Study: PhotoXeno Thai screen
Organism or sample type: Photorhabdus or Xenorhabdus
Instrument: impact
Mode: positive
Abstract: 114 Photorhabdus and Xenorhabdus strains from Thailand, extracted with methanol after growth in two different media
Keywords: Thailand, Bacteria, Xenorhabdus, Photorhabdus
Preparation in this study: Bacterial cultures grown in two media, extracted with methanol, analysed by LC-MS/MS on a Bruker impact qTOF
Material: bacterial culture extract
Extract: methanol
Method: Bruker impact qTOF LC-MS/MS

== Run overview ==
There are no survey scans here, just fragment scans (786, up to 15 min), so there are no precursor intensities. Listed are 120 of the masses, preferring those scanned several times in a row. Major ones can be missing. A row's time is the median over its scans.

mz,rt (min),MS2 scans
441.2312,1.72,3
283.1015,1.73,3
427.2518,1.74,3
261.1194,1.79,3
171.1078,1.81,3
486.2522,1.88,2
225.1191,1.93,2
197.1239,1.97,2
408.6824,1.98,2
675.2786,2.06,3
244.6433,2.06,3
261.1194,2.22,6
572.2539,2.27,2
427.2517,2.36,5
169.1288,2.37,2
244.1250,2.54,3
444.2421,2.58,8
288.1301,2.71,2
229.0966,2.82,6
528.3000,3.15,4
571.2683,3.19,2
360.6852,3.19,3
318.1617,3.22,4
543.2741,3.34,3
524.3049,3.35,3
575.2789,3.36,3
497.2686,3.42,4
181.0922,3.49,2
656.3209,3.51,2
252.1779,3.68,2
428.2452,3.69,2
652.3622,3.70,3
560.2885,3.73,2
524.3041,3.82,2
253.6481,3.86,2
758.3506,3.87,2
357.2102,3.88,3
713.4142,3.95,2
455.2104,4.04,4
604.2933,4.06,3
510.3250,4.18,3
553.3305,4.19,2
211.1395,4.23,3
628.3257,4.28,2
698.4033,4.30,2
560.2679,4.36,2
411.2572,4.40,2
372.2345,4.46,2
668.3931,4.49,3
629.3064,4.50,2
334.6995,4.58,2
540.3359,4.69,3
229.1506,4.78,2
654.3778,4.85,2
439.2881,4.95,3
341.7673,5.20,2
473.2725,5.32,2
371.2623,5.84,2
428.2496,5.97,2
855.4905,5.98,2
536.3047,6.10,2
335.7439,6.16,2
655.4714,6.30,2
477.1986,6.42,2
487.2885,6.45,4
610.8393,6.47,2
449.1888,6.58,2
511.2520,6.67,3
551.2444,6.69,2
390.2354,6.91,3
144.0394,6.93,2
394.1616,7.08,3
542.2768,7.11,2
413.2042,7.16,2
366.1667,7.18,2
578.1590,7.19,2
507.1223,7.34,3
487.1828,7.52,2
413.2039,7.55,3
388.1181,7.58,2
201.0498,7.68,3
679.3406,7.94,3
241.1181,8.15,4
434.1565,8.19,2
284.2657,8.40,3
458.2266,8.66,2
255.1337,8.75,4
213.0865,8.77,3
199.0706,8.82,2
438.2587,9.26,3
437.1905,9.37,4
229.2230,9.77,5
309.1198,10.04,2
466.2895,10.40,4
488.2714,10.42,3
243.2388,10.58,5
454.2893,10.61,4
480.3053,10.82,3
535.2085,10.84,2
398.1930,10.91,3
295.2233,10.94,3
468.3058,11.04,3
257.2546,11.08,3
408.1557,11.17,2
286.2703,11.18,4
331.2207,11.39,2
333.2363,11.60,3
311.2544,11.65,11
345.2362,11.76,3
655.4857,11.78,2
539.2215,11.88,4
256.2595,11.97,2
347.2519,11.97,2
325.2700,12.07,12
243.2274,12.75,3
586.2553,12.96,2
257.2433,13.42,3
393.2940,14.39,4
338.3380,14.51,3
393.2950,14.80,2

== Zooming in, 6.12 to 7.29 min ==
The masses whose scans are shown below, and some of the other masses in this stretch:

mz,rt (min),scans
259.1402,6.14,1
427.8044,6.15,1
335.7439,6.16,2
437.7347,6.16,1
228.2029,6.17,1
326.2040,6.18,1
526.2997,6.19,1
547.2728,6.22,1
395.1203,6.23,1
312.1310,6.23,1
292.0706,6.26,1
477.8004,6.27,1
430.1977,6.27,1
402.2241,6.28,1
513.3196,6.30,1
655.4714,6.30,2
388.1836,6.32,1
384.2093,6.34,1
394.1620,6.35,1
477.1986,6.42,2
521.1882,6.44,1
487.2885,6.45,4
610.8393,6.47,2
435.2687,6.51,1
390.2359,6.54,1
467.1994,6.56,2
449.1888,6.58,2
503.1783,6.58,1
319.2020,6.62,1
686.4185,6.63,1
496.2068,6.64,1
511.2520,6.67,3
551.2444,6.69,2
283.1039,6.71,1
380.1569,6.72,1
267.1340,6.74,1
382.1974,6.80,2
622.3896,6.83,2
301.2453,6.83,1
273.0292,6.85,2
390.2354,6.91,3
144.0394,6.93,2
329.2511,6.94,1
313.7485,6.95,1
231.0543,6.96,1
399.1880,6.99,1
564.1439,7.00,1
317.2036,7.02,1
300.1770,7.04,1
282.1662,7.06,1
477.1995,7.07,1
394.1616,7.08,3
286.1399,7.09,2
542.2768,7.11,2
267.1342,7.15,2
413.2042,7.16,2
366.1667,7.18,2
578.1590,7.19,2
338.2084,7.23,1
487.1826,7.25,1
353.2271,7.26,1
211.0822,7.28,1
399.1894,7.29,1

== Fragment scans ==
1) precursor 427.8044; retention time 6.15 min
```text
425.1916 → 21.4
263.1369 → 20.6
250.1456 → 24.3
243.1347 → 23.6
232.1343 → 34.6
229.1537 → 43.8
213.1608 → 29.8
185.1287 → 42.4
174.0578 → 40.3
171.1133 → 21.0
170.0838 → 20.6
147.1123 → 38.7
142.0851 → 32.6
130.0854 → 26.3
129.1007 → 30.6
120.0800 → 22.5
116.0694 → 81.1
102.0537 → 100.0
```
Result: Low-mass fragments fit 116.0694 C5H10NO2+, 102.0537 C4H8NO2+. No confident formula. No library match.

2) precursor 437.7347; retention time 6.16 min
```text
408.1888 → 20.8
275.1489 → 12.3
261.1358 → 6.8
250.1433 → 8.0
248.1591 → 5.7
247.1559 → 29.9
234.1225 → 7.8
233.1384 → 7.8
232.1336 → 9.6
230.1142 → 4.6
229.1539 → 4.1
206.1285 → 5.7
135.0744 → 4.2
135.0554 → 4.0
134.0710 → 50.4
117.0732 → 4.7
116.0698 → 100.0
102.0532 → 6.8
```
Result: Low-mass fragments fit 116.0698 C5H10NO2+, 102.0532 C4H8NO2+. No confident formula. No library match.

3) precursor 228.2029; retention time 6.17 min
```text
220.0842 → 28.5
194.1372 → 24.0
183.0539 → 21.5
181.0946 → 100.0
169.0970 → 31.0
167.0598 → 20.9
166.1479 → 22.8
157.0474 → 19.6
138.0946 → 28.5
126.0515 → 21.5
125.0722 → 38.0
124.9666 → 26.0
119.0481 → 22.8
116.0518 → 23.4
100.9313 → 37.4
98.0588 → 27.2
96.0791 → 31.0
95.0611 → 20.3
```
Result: No confident formula. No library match.

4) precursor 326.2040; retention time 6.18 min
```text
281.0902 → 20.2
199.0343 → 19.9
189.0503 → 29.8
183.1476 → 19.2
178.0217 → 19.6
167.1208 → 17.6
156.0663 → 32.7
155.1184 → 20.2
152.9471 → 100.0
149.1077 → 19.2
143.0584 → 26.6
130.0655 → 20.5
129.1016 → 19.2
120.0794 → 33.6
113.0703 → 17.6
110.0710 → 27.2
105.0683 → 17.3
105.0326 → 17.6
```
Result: Ion formula probably C16H28N3O4+. This scan alone may not settle the call.

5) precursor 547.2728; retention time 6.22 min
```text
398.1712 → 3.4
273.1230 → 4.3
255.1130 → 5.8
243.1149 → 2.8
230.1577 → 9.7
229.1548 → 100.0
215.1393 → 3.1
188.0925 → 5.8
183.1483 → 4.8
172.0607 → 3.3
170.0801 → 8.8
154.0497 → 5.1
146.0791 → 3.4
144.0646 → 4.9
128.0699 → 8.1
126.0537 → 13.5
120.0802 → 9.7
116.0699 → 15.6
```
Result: Likely formula C27H38N4O8 ([M+H]+, ion C27H39N4O8+).
Assigned peaks:
  m/z 188.0925 C8H14NO4+
  m/z 183.1483 C10H19N2O+
  m/z 170.0801 C8H12NO3+
  m/z 154.0497 C7H8NO3+
  m/z 144.0646 C6H10NO3+
  m/z 128.0699 C6H10NO2+
  m/z 126.0537 C6H8NO2+
  m/z 116.0699 C5H10NO2+

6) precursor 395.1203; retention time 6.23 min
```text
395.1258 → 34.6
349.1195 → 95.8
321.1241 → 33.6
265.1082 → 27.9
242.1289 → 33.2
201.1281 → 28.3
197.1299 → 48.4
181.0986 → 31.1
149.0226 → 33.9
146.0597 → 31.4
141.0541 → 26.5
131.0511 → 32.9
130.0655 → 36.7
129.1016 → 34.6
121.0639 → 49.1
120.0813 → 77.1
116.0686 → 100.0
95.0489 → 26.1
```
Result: Low-mass fragments fit 116.0686 C5H10NO2+. Tentative formulas, best first: C14H24N2O9P+, score 0.11; C21H19N2O6+, score 0.08. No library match.

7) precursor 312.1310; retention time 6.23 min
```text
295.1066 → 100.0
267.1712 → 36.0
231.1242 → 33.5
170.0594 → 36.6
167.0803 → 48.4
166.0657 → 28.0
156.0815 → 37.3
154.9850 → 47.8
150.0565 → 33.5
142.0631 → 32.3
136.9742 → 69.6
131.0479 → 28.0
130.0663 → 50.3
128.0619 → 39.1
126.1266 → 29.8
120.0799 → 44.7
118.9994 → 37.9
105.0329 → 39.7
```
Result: Composition C17H18N3O3+; not identified further. This scan alone may not settle the call.
Assigned peaks:
  m/z 295.1066 C17H15N2O3+ (NH3 lost)
  m/z 170.0594 C11H8NO+
  m/z 167.0803 C8H11N2O2+
  m/z 166.0657 C12H8N+
  m/z 156.0815 C11H10N+
  m/z 142.0631 C10H8N+
  m/z 131.0479 C9H7O+
  m/z 130.0663 C9H8N+
  m/z 105.0329 C7H5O+

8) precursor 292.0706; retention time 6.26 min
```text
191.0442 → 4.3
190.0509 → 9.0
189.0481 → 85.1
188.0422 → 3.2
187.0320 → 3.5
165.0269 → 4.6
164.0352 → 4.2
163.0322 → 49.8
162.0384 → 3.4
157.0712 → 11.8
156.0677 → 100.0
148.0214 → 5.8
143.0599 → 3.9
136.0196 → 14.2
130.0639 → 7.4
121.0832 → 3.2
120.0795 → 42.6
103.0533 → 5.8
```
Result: Tentative formulas, best first: C13H14N3O3S+, score 0.16. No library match.

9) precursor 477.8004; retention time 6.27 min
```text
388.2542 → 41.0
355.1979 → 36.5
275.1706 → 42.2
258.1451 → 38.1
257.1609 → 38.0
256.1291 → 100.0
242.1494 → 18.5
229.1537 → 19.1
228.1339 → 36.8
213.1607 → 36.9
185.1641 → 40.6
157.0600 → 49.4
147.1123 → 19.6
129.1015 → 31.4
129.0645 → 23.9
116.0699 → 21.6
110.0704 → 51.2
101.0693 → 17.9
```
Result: Low-mass fragments fit 116.0699 C5H10NO2+, 101.0693 C4H9N2O+. No confident formula. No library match.

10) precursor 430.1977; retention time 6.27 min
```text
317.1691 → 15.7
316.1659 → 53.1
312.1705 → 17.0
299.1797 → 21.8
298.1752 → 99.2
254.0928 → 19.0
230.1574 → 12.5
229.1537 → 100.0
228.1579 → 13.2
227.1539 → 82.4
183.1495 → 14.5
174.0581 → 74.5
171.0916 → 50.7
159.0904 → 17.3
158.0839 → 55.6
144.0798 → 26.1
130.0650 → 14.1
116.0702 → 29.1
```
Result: Low-mass fragments fit 116.0702 C5H10NO2+. Tentative formulas, best first: C19H32N3O6S+, score 0.12. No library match.

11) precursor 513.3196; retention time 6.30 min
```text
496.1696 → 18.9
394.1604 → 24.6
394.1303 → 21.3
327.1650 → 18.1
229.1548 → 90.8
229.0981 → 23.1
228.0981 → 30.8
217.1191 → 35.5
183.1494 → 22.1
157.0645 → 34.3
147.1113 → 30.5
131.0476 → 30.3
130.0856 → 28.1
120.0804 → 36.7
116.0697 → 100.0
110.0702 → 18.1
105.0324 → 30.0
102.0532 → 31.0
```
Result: Low-mass fragments fit 116.0697 C5H10NO2+, 102.0532 C4H8NO2+. No confident formula. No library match.

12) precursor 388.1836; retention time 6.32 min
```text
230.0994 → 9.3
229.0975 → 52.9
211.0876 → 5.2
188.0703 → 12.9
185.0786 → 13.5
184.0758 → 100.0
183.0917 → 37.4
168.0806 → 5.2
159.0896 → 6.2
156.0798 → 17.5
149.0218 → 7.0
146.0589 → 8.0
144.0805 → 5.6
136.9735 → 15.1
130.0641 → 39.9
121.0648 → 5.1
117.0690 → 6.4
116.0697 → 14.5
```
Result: Low-mass fragments fit 116.0697 C5H10NO2+. Tentative formulas, best first: C20H26N3O5+, score 0.37. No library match.

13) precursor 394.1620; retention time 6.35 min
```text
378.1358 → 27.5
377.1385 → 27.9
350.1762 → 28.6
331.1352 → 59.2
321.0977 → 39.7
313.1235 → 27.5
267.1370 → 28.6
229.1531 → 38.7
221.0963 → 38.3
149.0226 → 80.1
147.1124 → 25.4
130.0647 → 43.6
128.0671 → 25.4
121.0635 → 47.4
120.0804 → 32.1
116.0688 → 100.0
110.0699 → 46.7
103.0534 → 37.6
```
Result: Mass differences fit NH3 to 377.1385. Low-mass fragments fit 116.0688 C5H10NO2+. Tentative formulas, best first: C18H29NNaO5S+, score 0.10. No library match.

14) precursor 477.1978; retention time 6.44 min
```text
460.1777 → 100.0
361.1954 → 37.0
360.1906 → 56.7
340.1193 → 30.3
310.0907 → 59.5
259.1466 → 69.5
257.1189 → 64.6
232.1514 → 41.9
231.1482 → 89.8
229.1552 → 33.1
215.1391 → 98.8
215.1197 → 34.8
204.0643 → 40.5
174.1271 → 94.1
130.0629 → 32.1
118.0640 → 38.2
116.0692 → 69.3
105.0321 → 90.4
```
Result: Likely formula C27H28N2O6 ([M+H]+, ion C27H29N2O6+). This scan alone may not settle the call.
Assigned peaks:
  m/z 460.1777 C27H26NO6+ (NH3 lost)
  m/z 259.1466 C20H19+
  m/z 231.1482 C14H19N2O+
  m/z 215.1391 C10H19N2O3+
  m/z 204.0643 C11H10NO3+
  m/z 174.1271 C12H16N+
  m/z 130.0629 C9H8N+
  m/z 118.0640 C8H8N+
  m/z 116.0692 C5H10NO2+
  m/z 105.0321 C7H5O+

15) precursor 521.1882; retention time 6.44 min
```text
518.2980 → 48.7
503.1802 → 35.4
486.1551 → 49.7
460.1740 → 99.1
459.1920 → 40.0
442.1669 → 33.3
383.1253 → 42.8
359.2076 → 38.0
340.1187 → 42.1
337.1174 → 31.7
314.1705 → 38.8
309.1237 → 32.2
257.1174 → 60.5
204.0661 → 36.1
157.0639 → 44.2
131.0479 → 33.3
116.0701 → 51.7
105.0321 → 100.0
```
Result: Mass differences fit H2O to 503.1802, H2O + NH3 to 486.1551. Low-mass fragments fit 116.0701 C5H10NO2+. Tentative formulas, best first: C28H29N2O8+, score 0.18. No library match.

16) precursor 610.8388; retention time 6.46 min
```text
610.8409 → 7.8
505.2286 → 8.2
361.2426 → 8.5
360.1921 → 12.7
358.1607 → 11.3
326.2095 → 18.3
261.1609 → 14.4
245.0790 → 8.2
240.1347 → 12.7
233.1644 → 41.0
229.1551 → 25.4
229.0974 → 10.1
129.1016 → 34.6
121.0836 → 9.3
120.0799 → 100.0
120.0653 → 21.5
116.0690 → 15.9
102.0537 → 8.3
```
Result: Low-mass fragments fit 116.0690 C5H10NO2+, 102.0537 C4H8NO2+. No confident formula. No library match.

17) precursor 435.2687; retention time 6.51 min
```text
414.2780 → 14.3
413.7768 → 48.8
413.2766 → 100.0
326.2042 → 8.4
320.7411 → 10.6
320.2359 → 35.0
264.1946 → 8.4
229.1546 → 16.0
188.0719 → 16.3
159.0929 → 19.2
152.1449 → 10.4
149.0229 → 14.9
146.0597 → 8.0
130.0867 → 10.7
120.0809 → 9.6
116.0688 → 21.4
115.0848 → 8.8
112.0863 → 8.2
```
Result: Low-mass fragments fit 116.0688 C5H10NO2+, 115.0848 C5H11N2O+. No confident formula. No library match.

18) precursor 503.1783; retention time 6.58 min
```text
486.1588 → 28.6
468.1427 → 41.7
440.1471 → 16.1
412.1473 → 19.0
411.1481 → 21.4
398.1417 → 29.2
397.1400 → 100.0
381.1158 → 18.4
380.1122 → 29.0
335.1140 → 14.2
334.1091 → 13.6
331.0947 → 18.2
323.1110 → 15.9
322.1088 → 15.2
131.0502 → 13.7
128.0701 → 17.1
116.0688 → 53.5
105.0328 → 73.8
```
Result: Ion formula probably C28H27N2O7+. This scan alone may not settle the call.
Assigned peaks:
  m/z 468.1427 C28H22NO6+ (H2O + NH3 lost)
  m/z 440.1471 C27H22NO5+ (CH5NO2 lost)
  m/z 411.1481 C22H23N2O6+ (C6H4O lost)
  m/z 380.1122 C21H18NO6+
  m/z 331.0947 C21H15O4+
  m/z 323.1110 C16H19O7+
  m/z 131.0502 C9H7O+
  m/z 128.0701 C6H10NO2+
  m/z 116.0688 C5H10NO2+
  m/z 105.0328 C7H5O+

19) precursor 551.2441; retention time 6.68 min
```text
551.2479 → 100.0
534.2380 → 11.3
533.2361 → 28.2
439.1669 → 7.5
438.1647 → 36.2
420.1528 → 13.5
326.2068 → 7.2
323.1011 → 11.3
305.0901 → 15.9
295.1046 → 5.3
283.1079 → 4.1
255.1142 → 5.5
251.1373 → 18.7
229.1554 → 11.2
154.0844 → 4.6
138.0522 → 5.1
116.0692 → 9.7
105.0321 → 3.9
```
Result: Mass differences fit H2O to 533.2361. Low-mass fragments fit 116.0692 C5H10NO2+. Tentative formulas, best first: C29H35N4O7+, score 0.09. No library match.

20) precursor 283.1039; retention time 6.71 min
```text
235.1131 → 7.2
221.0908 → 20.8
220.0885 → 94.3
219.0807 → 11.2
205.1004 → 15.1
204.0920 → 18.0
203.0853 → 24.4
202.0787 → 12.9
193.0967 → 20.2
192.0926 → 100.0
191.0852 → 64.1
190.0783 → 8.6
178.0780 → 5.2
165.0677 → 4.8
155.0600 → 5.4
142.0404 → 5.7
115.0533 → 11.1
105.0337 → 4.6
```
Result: Probably not a sample metabolite as such: calcium adduct ion, CaC13H23O2S+.

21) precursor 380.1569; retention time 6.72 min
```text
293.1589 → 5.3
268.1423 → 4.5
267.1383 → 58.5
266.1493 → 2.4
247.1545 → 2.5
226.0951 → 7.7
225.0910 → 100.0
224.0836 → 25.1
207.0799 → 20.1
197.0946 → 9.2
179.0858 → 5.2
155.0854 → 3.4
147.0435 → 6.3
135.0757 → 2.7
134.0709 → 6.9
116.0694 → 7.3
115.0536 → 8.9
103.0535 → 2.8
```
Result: Low-mass fragments fit 116.0694 C5H10NO2+. Tentative formulas, best first: C21H22N3O4+, score 0.48. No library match.

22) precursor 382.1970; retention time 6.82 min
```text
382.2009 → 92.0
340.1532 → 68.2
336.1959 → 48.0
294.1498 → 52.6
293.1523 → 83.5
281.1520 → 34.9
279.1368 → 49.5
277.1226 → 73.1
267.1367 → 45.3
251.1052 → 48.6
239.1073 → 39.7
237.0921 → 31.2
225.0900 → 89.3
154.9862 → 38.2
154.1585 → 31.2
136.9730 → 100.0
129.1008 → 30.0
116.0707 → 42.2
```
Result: Mass differences fit C3H6 to 340.1532. Low-mass fragments fit 154.1585 C10H20N+, 116.0707 C5H10NO2+. No confident formula. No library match.

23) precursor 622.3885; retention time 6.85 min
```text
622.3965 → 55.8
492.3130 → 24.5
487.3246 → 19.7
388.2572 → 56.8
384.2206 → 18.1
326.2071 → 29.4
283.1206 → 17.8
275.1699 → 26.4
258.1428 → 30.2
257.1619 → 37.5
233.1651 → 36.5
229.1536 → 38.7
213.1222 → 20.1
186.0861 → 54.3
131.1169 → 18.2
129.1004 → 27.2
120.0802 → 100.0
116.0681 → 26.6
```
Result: Low-mass fragments fit 116.0681 C5H10NO2+. No confident formula. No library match.

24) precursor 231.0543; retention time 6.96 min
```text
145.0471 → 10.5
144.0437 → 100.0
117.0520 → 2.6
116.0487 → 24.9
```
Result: [M+H]+ of C12H10N2OS; best candidate, uncertain: 3-(4,5-dihydro-1,3-thiazole-2-carbonyl)-1H-indole, O=C(C1=NCCS1)c1c[nH]c2ccccc12. Likely class: Indoles and derivatives.
Assigned peaks:
  m/z 144.0437 C9H6NO+ (C3H5NS lost)
  m/z 116.0487 C8H6N+
Possible structures for C12H10N2OS [M+H]+ (probability):
  3-(4,5-dihydro-1,3-thiazole-2-carbonyl)-1H-indole, O=C(C1=NCCS1)c1c[nH]c2ccccc12 0.55
  none of these 0.45

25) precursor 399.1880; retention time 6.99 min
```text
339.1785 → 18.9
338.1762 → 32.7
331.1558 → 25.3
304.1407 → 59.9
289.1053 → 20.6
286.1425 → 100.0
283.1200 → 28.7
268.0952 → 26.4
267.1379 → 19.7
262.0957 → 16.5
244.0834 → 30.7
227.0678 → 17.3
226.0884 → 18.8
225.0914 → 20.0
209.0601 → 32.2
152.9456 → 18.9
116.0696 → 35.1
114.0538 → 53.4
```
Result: Low-mass fragments fit 116.0696 C5H10NO2+. Tentative formulas, best first: C22H27N2O5+, score 0.35. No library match.

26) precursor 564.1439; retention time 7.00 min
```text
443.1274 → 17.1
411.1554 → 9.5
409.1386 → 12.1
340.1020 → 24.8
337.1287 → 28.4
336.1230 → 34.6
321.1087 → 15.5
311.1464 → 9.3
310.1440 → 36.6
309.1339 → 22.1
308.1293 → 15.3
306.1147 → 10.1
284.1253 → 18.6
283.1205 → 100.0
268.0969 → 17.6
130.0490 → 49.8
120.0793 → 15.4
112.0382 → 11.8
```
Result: Tentative formulas, best first: C29H26NO11+, score 0.10. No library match.

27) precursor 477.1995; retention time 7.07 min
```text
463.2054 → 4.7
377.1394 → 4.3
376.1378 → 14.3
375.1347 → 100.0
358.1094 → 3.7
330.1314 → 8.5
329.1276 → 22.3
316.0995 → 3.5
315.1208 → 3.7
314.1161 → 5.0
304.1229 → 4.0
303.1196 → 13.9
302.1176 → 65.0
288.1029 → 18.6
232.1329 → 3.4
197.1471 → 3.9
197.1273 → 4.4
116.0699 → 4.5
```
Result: Tentative formulas, best first: C27H29N2O6+, score 0.11. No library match.

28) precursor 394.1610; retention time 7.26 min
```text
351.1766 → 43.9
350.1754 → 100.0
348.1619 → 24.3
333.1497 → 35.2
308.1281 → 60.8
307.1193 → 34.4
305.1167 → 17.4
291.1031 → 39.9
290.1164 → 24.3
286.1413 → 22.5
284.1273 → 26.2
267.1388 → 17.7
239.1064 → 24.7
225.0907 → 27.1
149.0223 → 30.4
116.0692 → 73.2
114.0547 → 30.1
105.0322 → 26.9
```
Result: Tentative formulas, best first: C23H24NO5+, score 0.55; C20H28NO5S+, score 0.08. If right, neutral C23H23NO5, [M+H]+. If C23H24NO5+: peaks explained: 350.1754 C22H24NO3+, 333.1497 C22H21O3+, 308.1281 C19H18NO3+, 305.1167 C20H17O3+, 290.1164 C19H16NO2+, 286.1413 C17H20NO3+, 284.1273 C17H18NO3+, 267.1388 C18H19O2+, 239.1064 C16H15O2+, 225.0907 C15H13O2+, 149.0223 C8H5O3+, 116.0692 C5H10NO2+, 114.0547 C5H8NO2+, 105.0322 C7H5O+. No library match.

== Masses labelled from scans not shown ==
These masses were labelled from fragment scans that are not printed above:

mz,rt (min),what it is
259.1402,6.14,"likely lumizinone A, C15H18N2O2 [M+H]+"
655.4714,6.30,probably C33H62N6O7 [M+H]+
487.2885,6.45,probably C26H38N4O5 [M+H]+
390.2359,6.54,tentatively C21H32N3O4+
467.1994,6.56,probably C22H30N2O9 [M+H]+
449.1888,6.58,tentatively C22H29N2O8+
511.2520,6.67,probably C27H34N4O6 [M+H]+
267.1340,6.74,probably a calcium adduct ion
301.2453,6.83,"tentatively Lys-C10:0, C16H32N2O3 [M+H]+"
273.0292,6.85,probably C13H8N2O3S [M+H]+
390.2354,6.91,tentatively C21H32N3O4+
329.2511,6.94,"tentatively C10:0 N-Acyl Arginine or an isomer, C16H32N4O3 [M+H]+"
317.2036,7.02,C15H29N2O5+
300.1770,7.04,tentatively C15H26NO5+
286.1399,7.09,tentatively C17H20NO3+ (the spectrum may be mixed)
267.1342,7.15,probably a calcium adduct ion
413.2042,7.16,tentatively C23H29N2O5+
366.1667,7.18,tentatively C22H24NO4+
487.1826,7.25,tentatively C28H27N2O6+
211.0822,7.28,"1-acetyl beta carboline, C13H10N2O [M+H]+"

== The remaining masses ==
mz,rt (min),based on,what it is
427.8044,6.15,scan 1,unlabelled
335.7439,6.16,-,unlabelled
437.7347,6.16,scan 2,unlabelled
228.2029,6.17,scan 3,unlabelled
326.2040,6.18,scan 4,tentatively C16H28N3O4+
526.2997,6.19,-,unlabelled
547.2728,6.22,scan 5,probably C27H38N4O8 [M+H]+
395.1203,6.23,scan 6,unlabelled
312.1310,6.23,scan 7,probably C17H18N3O3+
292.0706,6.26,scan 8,unlabelled
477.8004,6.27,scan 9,unlabelled
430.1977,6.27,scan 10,unlabelled
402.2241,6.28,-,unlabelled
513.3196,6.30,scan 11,unlabelled
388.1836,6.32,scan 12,unlabelled
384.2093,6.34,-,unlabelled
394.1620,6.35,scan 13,unlabelled
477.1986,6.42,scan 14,probably C27H28N2O6 [M+H]+
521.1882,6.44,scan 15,unlabelled
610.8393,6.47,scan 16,unlabelled
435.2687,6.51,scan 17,unlabelled
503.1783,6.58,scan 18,tentatively C28H27N2O7+
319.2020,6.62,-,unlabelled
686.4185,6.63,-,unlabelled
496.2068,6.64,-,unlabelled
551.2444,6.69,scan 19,unlabelled
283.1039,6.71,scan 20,probably a calcium adduct ion
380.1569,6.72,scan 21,unlabelled
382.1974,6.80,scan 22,unlabelled
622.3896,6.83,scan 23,unlabelled
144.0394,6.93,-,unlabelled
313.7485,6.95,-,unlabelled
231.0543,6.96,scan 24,"tentatively 3-(4,5-dihydro-1,3-thiazole-2-carbonyl)-1H-indole, C12H10N2OS [M+H]+"
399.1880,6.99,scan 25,unlabelled
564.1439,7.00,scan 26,unlabelled
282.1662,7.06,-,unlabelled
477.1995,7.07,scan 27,unlabelled
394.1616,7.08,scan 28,unlabelled
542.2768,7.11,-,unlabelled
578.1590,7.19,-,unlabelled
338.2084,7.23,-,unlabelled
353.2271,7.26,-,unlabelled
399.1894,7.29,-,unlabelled